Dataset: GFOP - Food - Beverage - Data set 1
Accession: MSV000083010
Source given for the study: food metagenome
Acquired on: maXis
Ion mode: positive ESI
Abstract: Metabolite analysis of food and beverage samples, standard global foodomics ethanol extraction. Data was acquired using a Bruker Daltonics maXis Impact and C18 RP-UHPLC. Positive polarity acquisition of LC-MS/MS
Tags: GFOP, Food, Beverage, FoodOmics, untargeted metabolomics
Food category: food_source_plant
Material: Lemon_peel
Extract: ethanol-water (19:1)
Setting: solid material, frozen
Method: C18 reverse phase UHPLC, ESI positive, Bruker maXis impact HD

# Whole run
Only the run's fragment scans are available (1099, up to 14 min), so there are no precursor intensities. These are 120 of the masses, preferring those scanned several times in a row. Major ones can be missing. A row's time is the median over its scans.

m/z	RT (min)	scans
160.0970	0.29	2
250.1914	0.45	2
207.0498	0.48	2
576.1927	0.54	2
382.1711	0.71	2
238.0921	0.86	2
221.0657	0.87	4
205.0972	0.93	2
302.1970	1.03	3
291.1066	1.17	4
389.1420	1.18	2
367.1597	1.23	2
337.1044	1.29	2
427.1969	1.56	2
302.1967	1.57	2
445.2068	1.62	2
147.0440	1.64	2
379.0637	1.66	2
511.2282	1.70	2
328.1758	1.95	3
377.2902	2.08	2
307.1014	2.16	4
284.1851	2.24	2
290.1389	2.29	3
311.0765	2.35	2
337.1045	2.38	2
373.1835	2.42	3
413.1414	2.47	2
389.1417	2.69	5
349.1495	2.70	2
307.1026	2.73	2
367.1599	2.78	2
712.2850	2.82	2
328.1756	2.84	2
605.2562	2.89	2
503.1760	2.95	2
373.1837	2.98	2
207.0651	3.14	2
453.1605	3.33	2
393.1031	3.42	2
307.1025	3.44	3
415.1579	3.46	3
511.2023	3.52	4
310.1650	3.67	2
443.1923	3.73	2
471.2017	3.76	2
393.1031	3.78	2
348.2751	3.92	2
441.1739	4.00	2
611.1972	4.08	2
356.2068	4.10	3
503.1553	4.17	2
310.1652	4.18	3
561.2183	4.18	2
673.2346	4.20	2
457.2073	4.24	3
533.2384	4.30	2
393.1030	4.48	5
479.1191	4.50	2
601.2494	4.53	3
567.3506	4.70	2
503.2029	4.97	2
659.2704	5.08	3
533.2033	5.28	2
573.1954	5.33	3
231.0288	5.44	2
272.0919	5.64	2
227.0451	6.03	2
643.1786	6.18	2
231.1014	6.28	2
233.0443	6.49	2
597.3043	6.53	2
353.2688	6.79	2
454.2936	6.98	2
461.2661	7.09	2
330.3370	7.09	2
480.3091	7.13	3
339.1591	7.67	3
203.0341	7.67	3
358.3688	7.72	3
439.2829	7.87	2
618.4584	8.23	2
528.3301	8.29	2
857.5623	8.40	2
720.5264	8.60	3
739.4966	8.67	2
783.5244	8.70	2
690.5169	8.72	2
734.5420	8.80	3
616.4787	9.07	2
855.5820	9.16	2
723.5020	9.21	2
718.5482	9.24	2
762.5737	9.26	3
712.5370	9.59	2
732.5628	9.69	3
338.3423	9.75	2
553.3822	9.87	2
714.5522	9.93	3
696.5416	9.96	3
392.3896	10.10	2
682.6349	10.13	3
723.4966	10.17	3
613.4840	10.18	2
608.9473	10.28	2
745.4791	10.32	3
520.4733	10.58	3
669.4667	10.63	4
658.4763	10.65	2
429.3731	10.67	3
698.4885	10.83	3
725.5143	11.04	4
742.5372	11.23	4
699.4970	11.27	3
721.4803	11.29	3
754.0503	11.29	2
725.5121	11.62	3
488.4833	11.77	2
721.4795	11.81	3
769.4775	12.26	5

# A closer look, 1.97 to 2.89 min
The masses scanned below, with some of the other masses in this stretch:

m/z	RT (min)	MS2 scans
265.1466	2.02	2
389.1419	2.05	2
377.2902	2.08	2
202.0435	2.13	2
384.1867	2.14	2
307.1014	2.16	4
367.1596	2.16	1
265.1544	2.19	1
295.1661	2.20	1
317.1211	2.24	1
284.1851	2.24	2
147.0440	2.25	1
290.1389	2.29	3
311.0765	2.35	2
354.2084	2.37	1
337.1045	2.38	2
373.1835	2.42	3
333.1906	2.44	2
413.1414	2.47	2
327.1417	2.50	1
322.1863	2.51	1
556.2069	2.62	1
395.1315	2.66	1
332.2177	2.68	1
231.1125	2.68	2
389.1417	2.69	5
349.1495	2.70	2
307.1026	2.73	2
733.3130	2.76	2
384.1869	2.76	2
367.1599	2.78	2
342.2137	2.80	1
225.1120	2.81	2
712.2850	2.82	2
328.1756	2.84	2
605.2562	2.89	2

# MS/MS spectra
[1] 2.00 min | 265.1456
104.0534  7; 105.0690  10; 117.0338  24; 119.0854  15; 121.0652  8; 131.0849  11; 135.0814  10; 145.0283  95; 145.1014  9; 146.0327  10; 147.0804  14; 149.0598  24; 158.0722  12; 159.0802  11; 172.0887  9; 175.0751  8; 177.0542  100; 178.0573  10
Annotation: C15H21O4+; most likely C15H20O4 as [M+H]+. No structure assigned. Confidence 0.74.
Peaks: 177.0542: C10H9O3+ loss of C5H12O | 175.0751: C11H11O2+ loss of C4H10O2 | 159.0802: C11H11O+ loss of C4H10O3 | 158.0722: C11H10O+• | 149.0598: C9H9O2+ loss of C6H12O2 | 147.0804: C10H11O+ loss of C5H10O3 | 145.1014: C11H13+ loss of C4H8O4 | 145.0283: C9H5O2+ | 135.0814: C9H11O+ loss of C6H10O3 | 131.0849: C10H11+ loss of C5H10O4 | 121.0652: C8H9O+ loss of C7H12O3 | 119.0854: C9H11+ loss of C6H10O4 | 117.0338: C8H5O+ loss of C7H16O3

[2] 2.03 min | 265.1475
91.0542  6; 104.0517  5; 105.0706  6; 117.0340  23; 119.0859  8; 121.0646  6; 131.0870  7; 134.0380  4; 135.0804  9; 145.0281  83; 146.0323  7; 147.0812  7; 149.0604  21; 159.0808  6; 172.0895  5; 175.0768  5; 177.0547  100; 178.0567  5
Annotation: Low-mass fragments fit 119.0859 C9H11+, 105.0706 C8H9+, 91.0542 C7H7+.

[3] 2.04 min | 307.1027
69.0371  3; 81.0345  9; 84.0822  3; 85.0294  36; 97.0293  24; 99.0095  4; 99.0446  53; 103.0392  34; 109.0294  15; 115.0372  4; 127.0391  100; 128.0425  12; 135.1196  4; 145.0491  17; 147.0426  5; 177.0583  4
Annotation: Ion formula probably C12H19O9+. The call may need more than this one scan. Confidence 0.83.
Peaks: 145.0491: C6H9O4+ loss of C6H10O5 | 127.0391: C6H7O3+ loss of C6H12O6 | 109.0294: C6H5O2+ loss of C6H14O7 | 103.0392: C4H7O3+ | 99.0446: C5H7O2+ | 97.0293: C5H5O2+ | 85.0294: C4H5O2+ | 81.0345: C5H5O+
Ranked candidates: CC(O)(CC(=O)O)CC(=O)OCC1OC(O)C(O)C(O)C1O as [M+H-H2O]+ (0.28) | OCC1=CC(O)C(O)C(OC2C(CO)OC(O)C(O)C2O)O1 as [M+H-H2O]+ (0.03) | CC(=O)OCC1OC(OC2COC(=O)C2)C(O)C(O)C1O as [M+H]+ (in silico) (0.03) | other (0.66)

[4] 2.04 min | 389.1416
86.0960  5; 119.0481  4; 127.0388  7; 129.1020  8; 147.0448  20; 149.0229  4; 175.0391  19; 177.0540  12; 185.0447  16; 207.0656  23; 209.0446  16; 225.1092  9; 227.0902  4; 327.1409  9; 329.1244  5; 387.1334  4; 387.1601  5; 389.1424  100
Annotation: Low-mass fragments fit 127.0388 C6H7O3+, 86.0960 C5H12N+. Commonly read as 86.0960 (leucine or isoleucine immonium), though other structures fit.

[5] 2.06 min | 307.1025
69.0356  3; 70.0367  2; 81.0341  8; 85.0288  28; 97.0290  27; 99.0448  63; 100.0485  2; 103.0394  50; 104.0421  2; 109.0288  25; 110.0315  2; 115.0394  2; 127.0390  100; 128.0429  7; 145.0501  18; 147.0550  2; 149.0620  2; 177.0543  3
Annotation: The ion is C12H19O9+. Confidence 1.00.
Peaks: 145.0501: C6H9O4+ loss of C6H10O5 | 127.0390: C6H7O3+ loss of C6H12O6 | 109.0288: C6H5O2+ loss of C6H14O7 | 103.0394: C4H7O3+ | 99.0448: C5H7O2+ | 97.0290: C5H5O2+ | 85.0288: C4H5O2+ | 81.0341: C5H5O+

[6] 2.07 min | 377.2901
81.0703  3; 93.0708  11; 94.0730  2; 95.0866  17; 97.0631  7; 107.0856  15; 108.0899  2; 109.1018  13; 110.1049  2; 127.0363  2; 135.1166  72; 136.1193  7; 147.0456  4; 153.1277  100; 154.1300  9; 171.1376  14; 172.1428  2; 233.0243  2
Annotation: The ion is C20H41O6+. Confidence 1.00.
Peaks: 171.1376: C10H19O2+ | 153.1277: C10H17O+ | 135.1166: C10H15+ | 109.1018: C8H13+ | 107.0856: C8H11+ | 95.0866: C7H11+ | 93.0708: C7H9+
Ranked candidates for C10H20O3 [2M+H]+: p-Menthane-1,2,8-triol, CC(C)(O)C1CCC(C)(O)C(O)C1 (0.17) | Mullilam diol, CC(C)C1(O)CCC(C)(O)C(O)C1 (0.07) | 4-(2-hydroxypropan-2-yl)-1-methylcyclohexane-1,3-diol, CC1(O)CCC(C(C)(C)O)C(O)C1 (0.03) | other (0.73)

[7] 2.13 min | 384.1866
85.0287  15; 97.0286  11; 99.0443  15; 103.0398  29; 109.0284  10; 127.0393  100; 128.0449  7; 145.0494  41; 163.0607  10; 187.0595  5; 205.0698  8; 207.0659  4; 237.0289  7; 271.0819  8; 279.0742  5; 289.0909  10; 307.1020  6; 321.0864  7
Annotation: C15H30NO10+; most likely C15H26O10 as [M+NH4]+. No structure assigned. Confidence 0.96.
Peaks: 307.1020: C12H19O9+ | 289.0909: C12H17O8+ | 271.0819: C12H15O7+ | 207.0659: C11H11O4+ | 187.0595: C8H11O5+ | 163.0607: C6H11O5+ | 145.0494: C6H9O4+ | 127.0393: C6H7O3+ | 109.0284: C6H5O2+ | 103.0398: C4H7O3+ | 99.0443: C5H7O2+ | 97.0286: C5H5O2+ | 85.0287: C4H5O2+
Ranked candidates for C15H26O10 [M+NH4]+: CC(C)OC1OC(COC(=O)CC(C)(O)CC(=O)O)C(O)C(O)C1O (0.11) | CC(C)OC1OC(CO)C(OC(=O)CC(C)(O)CC(=O)O)C(O)C1O (0.11) | other (0.78)

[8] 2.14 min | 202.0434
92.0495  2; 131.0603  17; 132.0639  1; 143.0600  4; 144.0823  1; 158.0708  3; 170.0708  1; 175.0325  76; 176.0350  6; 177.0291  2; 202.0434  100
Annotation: [M+H]+, C10H7N3S, c1ccc2[nH]c(-c3cscn3)nc2c1, Thiabendazole [level 2].
Peaks: 202.0434: C10H8N3S+ precursor | 175.0325: C9H7N2S+ loss of HCN | 170.0708: C10H8N3+ loss of S | 158.0708: C9H8N3+ loss of CS | 143.0600: C9H7N2+ loss of CHNS | 131.0603: C8H7N2+ loss of C2HNS | 92.0495: C6H6N+ loss of C4H2N2S

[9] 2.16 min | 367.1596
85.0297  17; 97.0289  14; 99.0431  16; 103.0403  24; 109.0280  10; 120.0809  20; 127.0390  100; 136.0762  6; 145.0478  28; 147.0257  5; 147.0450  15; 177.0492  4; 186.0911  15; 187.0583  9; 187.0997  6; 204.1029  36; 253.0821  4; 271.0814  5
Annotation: Appears at about the same time as scan 7, and the two masses fit one molecule, C15H26O10, as [M+NH4]+ there and [M+H]+ here. Without that clue: Low-mass fragments fit 136.0762 C8H10NO+, 127.0390 C6H7O3+, 120.0809 C8H10N+, 97.0289 C5H5O2+. Commonly read as 120.0809 (phenylalanine immonium), though other structures fit.

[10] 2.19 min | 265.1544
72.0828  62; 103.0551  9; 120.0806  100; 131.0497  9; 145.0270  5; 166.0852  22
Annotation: C14H21N2O3+; most likely C14H20N2O3 as [M+H]+. No structure assigned. Confidence 1.00.
Peaks: 131.0497: C9H7O+ loss of C5H14N2O2 | 120.0806: C8H10N+ loss of C6H11NO3 | 103.0551: C8H7+ loss of C6H14N2O3
Ranked candidates for C14H20N2O3 [M+H]+: Valylphenylalanine, CC(C)C(N)C(=O)NC(Cc1ccccc1)C(=O)O (0.10) | other (0.90)

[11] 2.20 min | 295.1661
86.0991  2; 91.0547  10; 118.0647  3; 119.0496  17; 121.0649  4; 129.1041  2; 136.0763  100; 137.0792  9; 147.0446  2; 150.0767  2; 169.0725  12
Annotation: C15H22N2O4, seen as [M+H]+. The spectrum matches H-Tyr-Leu-OH, CC(C)CC(NC(=O)C(N)Cc1ccc(O)cc1)C(=O)O (MSI level 2). The isomer H-Tyr-Ile-OH (CCC(C)C(NC(=O)C(N)Cc1ccc(O)cc1)C(=O)O) fits about as well.
Peaks: 150.0767: C5H12NO4+ loss of C10H11N | 147.0446: C9H7O2+ loss of C6H16N2O2 | 136.0763: C8H10NO+ loss of C7H13NO3 | 121.0649: C8H9O+ loss of C7H14N2O3 | 119.0496: C8H7O+ loss of C7H16N2O3 | 91.0547: C7H7+

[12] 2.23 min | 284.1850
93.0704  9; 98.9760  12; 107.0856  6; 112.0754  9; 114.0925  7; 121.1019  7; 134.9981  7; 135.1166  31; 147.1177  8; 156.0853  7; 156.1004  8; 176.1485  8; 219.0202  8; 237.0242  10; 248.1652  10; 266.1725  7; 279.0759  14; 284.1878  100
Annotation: Low-mass fragments fit 135.1166 C10H15+, 121.1019 C9H13+, 107.0856 C8H11+, 93.0704 C7H9+.

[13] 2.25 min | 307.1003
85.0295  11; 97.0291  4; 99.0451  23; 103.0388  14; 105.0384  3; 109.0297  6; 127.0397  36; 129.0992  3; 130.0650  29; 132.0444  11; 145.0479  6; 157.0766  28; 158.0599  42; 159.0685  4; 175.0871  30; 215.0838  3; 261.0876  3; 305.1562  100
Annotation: Low-mass fragments fit 127.0397 C6H7O3+, 103.0388 C4H7O3+.

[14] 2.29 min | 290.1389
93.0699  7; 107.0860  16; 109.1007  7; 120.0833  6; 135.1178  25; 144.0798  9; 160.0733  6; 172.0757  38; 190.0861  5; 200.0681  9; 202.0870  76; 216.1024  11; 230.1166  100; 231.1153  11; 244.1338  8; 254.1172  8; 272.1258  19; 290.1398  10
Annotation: C16H20NO4+; most likely C16H19NO4 as [M+H]+. No structure assigned. Confidence 0.95. Class: Quinolines and derivatives.
Peaks: 290.1398: C16H20NO4+ precursor | 254.1172: C16H16NO2+ loss of 2 H2O | 244.1338: C15H18NO2+ loss of CH2O2 | 216.1024: C13H14NO2+ loss of C3H6O2 | 202.0870: C12H12NO2+ loss of C4H8O2 | 190.0861: C11H12NO2+ loss of C5H8O2 | 172.0757: C11H10NO+ loss of C5H10O3 | 135.1178: C10H15+ loss of C6H5NO4 | 109.1007: C8H13+ loss of C8H7NO4 | 107.0860: C8H11+ loss of C8H9NO4 | 93.0699: C7H9+ loss of C9H11NO4

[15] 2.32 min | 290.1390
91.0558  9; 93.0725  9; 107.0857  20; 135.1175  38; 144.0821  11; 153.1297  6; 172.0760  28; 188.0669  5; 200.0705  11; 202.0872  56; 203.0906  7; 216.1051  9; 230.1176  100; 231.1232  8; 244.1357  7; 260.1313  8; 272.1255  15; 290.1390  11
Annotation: Ion formula probably C16H20NO4+. Another ion of the same compound would help confirm this. Confidence 0.70.
Peaks: 290.1390: C16H20NO4+ precursor | 230.1176: C14H16NO2+ loss of C2H4O2 | 202.0872: C12H12NO2+ loss of C4H8O2 | 200.0705: C12H10NO2+ loss of C4H10O2 | 172.0760: C11H10NO+ loss of C5H10O3 | 135.1175: C10H15+ loss of C6H5NO4 | 107.0857: C8H11+ loss of C8H9NO4

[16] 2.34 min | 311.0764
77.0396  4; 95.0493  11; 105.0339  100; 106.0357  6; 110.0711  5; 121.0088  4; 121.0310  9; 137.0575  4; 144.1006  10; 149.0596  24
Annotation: C14H15O8+; most likely C14H14O8 as [M+H]+. No structure assigned. Confidence 0.85.
Peaks: 149.0596: C9H9O2+ loss of C5H6O6 | 105.0339: C7H5O+ | 95.0493: C6H7O+

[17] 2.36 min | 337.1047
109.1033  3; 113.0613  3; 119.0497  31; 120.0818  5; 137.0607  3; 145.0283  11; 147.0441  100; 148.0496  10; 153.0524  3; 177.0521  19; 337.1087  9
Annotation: [M+Na]+ of C18H18O5, probably Diethylene glycol dibenzoate, O=C(OCCOCCOC(=O)c1ccccc1)c1ccccc1. Another ion of the same compound would help confirm this. Confidence 0.76.
Peaks: 337.1087: C18H18NaO5+ precursor | 177.0521: C8H10NaO3+ loss of C10H8O2 | 147.0441: C9H7O2+ loss of C9H11NaO3 | 145.0283: C9H5O2+ loss of C9H13NaO3 | 119.0497: C8H7O+

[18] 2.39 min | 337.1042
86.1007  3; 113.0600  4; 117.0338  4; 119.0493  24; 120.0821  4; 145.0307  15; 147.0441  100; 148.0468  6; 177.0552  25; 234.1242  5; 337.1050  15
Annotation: [M+Na]+ of C18H18O5; best candidate, uncertain: Diethylene glycol dibenzoate, O=C(OCCOCCOC(=O)c1ccccc1)c1ccccc1. Another ion of the same compound would help confirm this. Confidence 0.66.
Peaks: 337.1050: C18H18NaO5+ precursor | 177.0552: C10H9O3+ loss of C8H9NaO2 | 147.0441: C9H7O2+ loss of C9H11NaO3 | 119.0493: C8H7O+

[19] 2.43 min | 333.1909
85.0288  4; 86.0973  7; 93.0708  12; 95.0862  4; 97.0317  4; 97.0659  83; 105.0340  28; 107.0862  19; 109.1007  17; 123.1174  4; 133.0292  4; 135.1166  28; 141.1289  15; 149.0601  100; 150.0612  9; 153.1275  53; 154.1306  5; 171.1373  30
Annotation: C16H29O7+; most likely C16H28O7 as [M+H]+. No structure assigned. Confidence 0.84.
Peaks: 171.1373: C10H19O2+ loss of C6H10O5 | 153.1275: C10H17O+ loss of C6H12O6 | 149.0601: C9H9O2+ | 135.1166: C10H15+ loss of C6H14O7 | 133.0292: C8H5O2+ | 123.1174: C9H15+ | 109.1007: C8H13+ | 107.0862: C8H11+ | 105.0340: C7H5O+ | 97.0659: C6H9O+ | 93.0708: C7H9+ | 85.0288: C4H5O2+

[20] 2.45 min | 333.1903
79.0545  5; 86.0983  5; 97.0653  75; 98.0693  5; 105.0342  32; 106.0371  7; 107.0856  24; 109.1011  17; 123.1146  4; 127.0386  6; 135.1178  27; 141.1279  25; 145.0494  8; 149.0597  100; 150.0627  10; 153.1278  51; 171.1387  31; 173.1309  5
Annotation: C16H29O7+; most likely C16H28O7 as [M+H]+. No structure assigned. Confidence 0.84.
Peaks: 171.1387: C10H19O2+ loss of C6H10O5 | 153.1278: C10H17O+ loss of C6H12O6 | 149.0597: C9H9O2+ | 145.0494: C6H9O4+ loss of C10H20O3 | 141.1279: C9H17O+ loss of C7H12O6 | 135.1178: C10H15+ loss of C6H14O7 | 127.0386: C6H7O3+ | 109.1011: C8H13+ | 107.0856: C8H11+ | 105.0342: C7H5O+ | 97.0653: C6H9O+ | 79.0545: C6H7+

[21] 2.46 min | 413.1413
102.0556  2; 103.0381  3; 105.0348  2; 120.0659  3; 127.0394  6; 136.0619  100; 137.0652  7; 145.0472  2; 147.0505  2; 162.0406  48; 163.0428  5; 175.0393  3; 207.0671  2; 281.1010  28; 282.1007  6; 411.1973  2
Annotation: Putatively N6-Threonylcarbamoyladenosine (C15H20N6O8, [M+H]+): CC(O)C(NC(=O)Nc1ncnc2c1ncn2C1OC(CO)C(O)C1O)C(=O)O.
Peaks: 281.1010: C12H15N3O5+• | 136.0619: C5H6N5+ protonated adenine | 120.0659: C4H10NO3+ (*NC(C(=O)O)C(C)O) | 102.0556: C4H8NO2+

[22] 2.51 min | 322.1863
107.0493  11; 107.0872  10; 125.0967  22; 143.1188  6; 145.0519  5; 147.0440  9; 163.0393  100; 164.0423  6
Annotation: The ion is C14H28NO7+. This scan alone may not settle the call. Confidence 0.98.
Peaks: 163.0393: C9H7O3+ | 147.0440: C9H7O2+ | 125.0967: C8H13O+ loss of C6H15NO6 | 107.0493: C7H7O+

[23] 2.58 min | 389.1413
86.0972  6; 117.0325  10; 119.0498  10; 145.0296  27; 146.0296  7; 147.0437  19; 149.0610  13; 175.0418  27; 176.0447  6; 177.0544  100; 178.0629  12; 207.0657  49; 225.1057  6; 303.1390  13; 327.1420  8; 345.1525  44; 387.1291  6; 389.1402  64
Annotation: C15H26NaO10+; most likely C15H26O10 as [M+Na]+. No structure assigned. This scan alone may not settle the call. Confidence 0.89.
Peaks: 389.1402: C15H26NaO10+ precursor | 345.1525: C14H26NaO8+ loss of CO2 | 327.1420: C14H24NaO7+ loss of CH2O3 | 207.0657: C11H11O4+ | 178.0629: C10H10O3+• | 177.0544: C10H9O3+ | 147.0437: C9H7O2+ | 119.0498: C8H7O+
Ranked candidates for C15H26O10 [M+Na]+: CC(C)OC1OC(COC(=O)CC(C)(O)CC(=O)O)C(O)C(O)C1O (0.17) | CC(C)OC1OC(CO)C(OC(=O)CC(C)(O)CC(=O)O)C(O)C1O (0.04) | other (0.79)

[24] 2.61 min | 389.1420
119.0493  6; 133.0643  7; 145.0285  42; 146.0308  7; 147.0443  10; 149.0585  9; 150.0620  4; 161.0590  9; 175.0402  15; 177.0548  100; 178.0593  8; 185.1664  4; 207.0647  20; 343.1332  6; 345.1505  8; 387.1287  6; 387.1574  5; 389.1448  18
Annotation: Ion formula probably C15H26NaO10+. Confidence 0.51.
Peaks: 389.1448: C15H26NaO10+ precursor | 207.0647: C11H11O4+ | 177.0548: C10H9O3+ | 161.0590: C10H9O2+ | 147.0443: C9H7O2+ | 145.0285: C9H5O2+ | 133.0643: C9H9O+ | 119.0493: C8H7O+

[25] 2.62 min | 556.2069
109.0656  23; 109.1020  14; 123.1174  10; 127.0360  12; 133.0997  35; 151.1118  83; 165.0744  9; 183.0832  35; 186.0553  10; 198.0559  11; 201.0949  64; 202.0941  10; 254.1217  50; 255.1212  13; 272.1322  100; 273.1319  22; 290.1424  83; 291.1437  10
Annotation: Low-mass fragments fit 151.1118 C10H15O+, 123.1174 C9H15+.

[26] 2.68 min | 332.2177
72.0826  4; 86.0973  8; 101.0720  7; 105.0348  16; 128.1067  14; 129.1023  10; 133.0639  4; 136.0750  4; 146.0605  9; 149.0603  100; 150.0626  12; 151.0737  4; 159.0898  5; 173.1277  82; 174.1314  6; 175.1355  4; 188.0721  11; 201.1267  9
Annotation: C15H30N3O5+; most likely C15H29N3O5 as [M+H]+. No structure assigned. Confidence 0.96.
Peaks: 201.1267: C14H17O+ | 173.1277: C8H17N2O2+ loss of C7H13NO3 | 149.0603: C9H9O2+ | 146.0605: C9H8NO+ | 136.0750: C8H10NO+ | 129.1023: C6H13N2O+ | 128.1067: C7H14NO+ | 86.0973: C5H12N+
Ranked candidates for C15H29N3O5 [M+H]+: Thr-Val-Ile, CCC(C)C(NC(=O)C(NC(=O)C(N)C(C)O)C(C)C)C(=O)O (0.09) | Thr-Val-Leu, CC(C)CC(NC(=O)C(NC(=O)C(N)C(C)O)C(C)C)C(=O)O (0.04) | other (0.87)

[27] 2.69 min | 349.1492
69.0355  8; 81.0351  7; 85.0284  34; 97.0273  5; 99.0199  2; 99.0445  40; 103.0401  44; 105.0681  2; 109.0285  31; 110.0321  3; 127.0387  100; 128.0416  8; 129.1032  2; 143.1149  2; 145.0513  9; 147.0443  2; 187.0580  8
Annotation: Low-mass fragments fit 145.0513 C7H5N4+, 109.0285 C6H5O2+, 99.0445 C5H7O2+, 85.0284 C4H5O2+.

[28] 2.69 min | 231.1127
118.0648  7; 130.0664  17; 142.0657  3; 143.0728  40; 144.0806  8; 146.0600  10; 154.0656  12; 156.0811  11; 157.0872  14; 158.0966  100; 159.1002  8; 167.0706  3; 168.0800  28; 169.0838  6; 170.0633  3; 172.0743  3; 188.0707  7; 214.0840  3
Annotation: Tetrahydroharman-3-carboxylic acid, C13H14N2O2, [M+H]+, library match (level 2). SMILES CC1NC(C(=O)O)Cc2c1[nH]c1ccccc21.
Peaks: 188.0707: C11H10NO2+ loss of C2H5N | 168.0800: C12H10N+ loss of CH5NO2 | 158.0966: C11H12N+ loss of C2H3NO2 | 156.0811: C11H10N+ loss of C2H5NO2 | 154.0656: C11H8N+ loss of C2H7NO2 | 146.0600: C9H8NO+ loss of C4H7NO | 144.0806: C10H10N+ loss of C3H5NO2 | 143.0728: C10H9N+• | 142.0657: C10H8N+ loss of C3H7NO2 | 118.0648: C8H8N+ loss of C5H7NO2

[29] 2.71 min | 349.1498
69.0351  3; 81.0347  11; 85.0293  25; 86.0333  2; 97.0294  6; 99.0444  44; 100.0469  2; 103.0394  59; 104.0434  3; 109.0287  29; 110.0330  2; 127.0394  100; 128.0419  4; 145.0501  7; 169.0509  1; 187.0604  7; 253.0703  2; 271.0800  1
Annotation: The ion is C15H25O9+. Confidence 1.00.
Peaks: 187.0604: C8H11O5+ loss of C7H14O4 | 145.0501: C6H9O4+ | 127.0394: C6H7O3+ | 109.0287: C6H5O2+ | 103.0394: C4H7O3+ | 99.0444: C5H7O2+ | 97.0294: C5H5O2+ | 85.0293: C4H5O2+

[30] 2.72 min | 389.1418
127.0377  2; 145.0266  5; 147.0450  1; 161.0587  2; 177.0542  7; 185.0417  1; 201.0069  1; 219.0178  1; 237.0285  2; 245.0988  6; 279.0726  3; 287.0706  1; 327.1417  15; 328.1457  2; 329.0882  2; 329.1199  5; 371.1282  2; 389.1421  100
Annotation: C15H26NaO10+; most likely C15H26O10 as [M+Na]+. No structure assigned. Confidence 0.95.
Peaks: 389.1421: C15H26NaO10+ precursor | 329.1199: C13H22NaO8+ loss of C2H4O2 | 327.1417: C14H24NaO7+ loss of CH2O3 | 245.0988: C9H18NaO6+ loss of C6H8O4 | 185.0417: C6H10NaO5+ | 177.0542: C10H9O3+ | 147.0450: C9H7O2+ | 127.0377: C4H8NaO3+
Ranked candidates for C15H26O10 [M+Na]+: CC(C)OC1OC(COC(=O)CC(C)(O)CC(=O)O)C(O)C(O)C1O (0.21) | CC(C)OC1OC(CO)C(OC(=O)CC(C)(O)CC(=O)O)C(O)C1O (0.05) | other (0.74)

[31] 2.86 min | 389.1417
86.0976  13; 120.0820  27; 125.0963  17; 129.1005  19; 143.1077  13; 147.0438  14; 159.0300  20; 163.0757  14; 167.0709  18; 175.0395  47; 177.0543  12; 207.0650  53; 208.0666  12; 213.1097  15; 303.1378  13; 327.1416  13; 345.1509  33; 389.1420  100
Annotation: Precursor loses CO2 to 345.1509, C6H8O6 to 213.1097. Low-mass fragments fit 167.0709 C9H11O3+, 125.0963 C8H13O+.

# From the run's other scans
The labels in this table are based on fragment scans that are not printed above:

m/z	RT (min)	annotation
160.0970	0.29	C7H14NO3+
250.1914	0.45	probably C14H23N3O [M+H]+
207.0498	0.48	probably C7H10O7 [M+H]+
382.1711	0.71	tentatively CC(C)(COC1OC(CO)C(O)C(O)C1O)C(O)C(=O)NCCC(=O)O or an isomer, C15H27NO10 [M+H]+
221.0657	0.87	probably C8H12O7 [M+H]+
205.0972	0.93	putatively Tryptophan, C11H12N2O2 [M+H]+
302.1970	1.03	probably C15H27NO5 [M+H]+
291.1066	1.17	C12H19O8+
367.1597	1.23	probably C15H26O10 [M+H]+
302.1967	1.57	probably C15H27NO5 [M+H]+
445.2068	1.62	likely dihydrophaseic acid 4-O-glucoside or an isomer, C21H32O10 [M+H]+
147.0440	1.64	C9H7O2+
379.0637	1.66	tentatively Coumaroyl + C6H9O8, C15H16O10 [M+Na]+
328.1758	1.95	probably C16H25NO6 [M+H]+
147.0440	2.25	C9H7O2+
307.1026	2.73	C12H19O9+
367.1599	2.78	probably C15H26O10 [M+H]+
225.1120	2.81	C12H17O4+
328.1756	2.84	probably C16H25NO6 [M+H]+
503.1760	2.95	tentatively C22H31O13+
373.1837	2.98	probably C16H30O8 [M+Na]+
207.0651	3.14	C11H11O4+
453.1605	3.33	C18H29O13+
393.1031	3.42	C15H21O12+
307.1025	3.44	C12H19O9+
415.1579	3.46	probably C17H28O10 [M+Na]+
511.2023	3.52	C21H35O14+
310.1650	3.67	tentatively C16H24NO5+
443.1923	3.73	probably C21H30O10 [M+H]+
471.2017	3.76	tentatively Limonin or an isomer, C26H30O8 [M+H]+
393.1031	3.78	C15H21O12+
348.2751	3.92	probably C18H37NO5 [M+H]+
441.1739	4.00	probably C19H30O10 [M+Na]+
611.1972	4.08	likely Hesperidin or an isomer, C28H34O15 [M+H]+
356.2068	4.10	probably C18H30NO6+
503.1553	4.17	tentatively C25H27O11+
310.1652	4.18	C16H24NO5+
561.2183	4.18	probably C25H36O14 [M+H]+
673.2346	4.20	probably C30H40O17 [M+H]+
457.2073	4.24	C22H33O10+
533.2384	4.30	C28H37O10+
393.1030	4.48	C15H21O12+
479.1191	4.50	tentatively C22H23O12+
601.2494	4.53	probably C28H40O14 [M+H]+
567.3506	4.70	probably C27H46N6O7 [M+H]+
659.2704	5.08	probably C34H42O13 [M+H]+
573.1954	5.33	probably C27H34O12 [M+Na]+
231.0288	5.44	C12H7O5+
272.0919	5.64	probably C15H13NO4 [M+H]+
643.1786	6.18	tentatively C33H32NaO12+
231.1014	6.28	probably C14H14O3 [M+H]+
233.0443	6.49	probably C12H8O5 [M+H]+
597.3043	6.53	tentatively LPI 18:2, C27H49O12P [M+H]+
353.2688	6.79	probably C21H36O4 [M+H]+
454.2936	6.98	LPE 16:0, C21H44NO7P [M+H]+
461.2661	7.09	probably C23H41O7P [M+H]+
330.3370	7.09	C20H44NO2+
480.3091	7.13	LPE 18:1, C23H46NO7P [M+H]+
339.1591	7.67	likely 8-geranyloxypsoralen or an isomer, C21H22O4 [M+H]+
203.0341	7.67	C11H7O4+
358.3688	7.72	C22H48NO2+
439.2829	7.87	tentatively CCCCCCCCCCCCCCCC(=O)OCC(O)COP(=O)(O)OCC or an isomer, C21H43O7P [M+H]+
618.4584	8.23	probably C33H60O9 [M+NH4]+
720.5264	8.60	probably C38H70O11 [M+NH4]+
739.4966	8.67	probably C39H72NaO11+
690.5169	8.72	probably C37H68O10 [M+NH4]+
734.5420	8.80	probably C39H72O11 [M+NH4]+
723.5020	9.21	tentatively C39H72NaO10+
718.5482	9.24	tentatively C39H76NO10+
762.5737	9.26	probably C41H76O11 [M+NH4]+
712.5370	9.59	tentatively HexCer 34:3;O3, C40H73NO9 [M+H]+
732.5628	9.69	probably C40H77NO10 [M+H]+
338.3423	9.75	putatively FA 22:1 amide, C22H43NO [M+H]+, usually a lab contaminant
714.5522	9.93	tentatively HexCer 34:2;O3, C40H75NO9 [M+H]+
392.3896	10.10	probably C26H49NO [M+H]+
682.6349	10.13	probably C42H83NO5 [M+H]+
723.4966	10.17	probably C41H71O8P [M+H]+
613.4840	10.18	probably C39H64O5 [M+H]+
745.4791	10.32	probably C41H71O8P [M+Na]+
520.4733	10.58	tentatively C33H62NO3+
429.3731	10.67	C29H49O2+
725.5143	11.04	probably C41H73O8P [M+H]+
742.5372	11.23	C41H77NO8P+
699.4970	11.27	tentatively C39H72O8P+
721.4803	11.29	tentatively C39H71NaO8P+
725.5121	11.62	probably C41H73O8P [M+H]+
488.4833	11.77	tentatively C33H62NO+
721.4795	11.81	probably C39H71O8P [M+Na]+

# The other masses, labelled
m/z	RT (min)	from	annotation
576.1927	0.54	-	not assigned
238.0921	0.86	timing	probably [M+NH4]+ of the molecule that gives 221.0657 (C8H12O7)
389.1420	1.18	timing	probably [M+Na]+ of the molecule that gives 367.1597 (C15H26O10)
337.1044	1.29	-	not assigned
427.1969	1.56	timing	probably [M+H-H2O]+ of the molecule that gives 445.2068 (likely dihydrophaseic acid 4-O-glucoside or an isomer)
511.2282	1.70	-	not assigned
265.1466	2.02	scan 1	probably C15H20O4 [M+H]+
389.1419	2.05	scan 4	not assigned
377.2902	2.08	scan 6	C20H41O6+
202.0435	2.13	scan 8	putatively Thiabendazole, C10H7N3S [M+H]+
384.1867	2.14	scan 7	probably C15H26O10 [M+NH4]+
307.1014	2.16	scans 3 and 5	tentatively C12H19O9+
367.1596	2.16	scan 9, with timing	probably [M+H]+ of the molecule that gives 384.1867 (C15H26O10)
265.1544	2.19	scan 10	probably C14H20N2O3 [M+H]+
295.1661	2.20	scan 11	putatively H-Tyr-Leu-OH or an isomer, C15H22N2O4 [M+H]+
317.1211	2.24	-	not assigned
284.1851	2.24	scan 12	not assigned
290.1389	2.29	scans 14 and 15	probably C16H19NO4 [M+H]+
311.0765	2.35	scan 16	probably C14H14O8 [M+H]+
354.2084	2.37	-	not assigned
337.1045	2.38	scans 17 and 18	likely Diethylene glycol dibenzoate, C18H18O5 [M+Na]+, usually a lab contaminant
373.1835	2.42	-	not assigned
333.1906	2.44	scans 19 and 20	probably C16H28O7 [M+H]+
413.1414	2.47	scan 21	putatively N6-Threonylcarbamoyladenosine, C15H20N6O8 [M+H]+
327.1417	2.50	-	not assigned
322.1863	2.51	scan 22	probably C14H28NO7+
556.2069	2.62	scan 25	not assigned
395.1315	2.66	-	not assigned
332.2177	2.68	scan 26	probably C15H29N3O5 [M+H]+
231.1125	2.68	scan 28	putatively Tetrahydroharman-3-carboxylic acid, C13H14N2O2 [M+H]+
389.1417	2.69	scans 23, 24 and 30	probably C15H26O10 [M+Na]+
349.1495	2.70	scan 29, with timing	probably [M+H-H2O]+ of the molecule that gives 367.1599 (C15H26O10)
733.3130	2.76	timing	probably [2M+H]+ of the molecule that gives 367.1599 (C15H26O10)
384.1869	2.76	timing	probably [M+NH4]+ of the molecule that gives 389.1417 (C15H26O10)
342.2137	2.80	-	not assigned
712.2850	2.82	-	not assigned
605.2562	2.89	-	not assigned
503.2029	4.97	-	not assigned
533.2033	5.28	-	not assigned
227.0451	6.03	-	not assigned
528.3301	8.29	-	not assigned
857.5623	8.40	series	probably a PEG-type polymer or detergent, in a series with steps of C2H4O
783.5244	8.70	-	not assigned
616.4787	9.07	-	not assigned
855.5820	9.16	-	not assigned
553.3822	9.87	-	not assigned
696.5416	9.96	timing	probably [M+H-H2O]+ of the molecule that gives 714.5522 (tentatively HexCer 34:2;O3)
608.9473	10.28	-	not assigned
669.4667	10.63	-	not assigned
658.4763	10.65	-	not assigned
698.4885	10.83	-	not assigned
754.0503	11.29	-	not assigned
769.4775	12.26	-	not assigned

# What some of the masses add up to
- At 0.87 min, 2 masses probably come from one molecule, C8H12O7: 221.0657 [M+H]+ and 238.0921 [M+NH4]+.
- At 1.23 min, 2 masses probably come from one molecule, C15H26O10: 367.1597 [M+H]+ and 389.1420 [M+Na]+.
- At 1.62 min, 2 masses probably come from one molecule, likely dihydrophaseic acid 4-O-glucoside or an isomer (C21H32O10): 445.2068 [M+H]+ and 427.1969 [M+H-H2O]+.
- At 2.14 min, 2 masses probably come from one molecule, C15H26O10: 384.1867 [M+NH4]+ and 367.1596 [M+H]+.
- At 2.69 min, 2 masses probably come from one molecule, C15H26O10: 389.1417 [M+Na]+ and 384.1869 [M+NH4]+.
- At 2.78 min, 3 masses probably come from one molecule, C15H26O10: 367.1599 [M+H]+, 349.1495 [M+H-H2O]+ and 733.3130 [2M+H]+.
- At 9.93 min, 2 masses probably come from one molecule, tentatively HexCer 34:2;O3 (C40H75NO9): 714.5522 [M+H]+ and 696.5416 [M+H-H2O]+.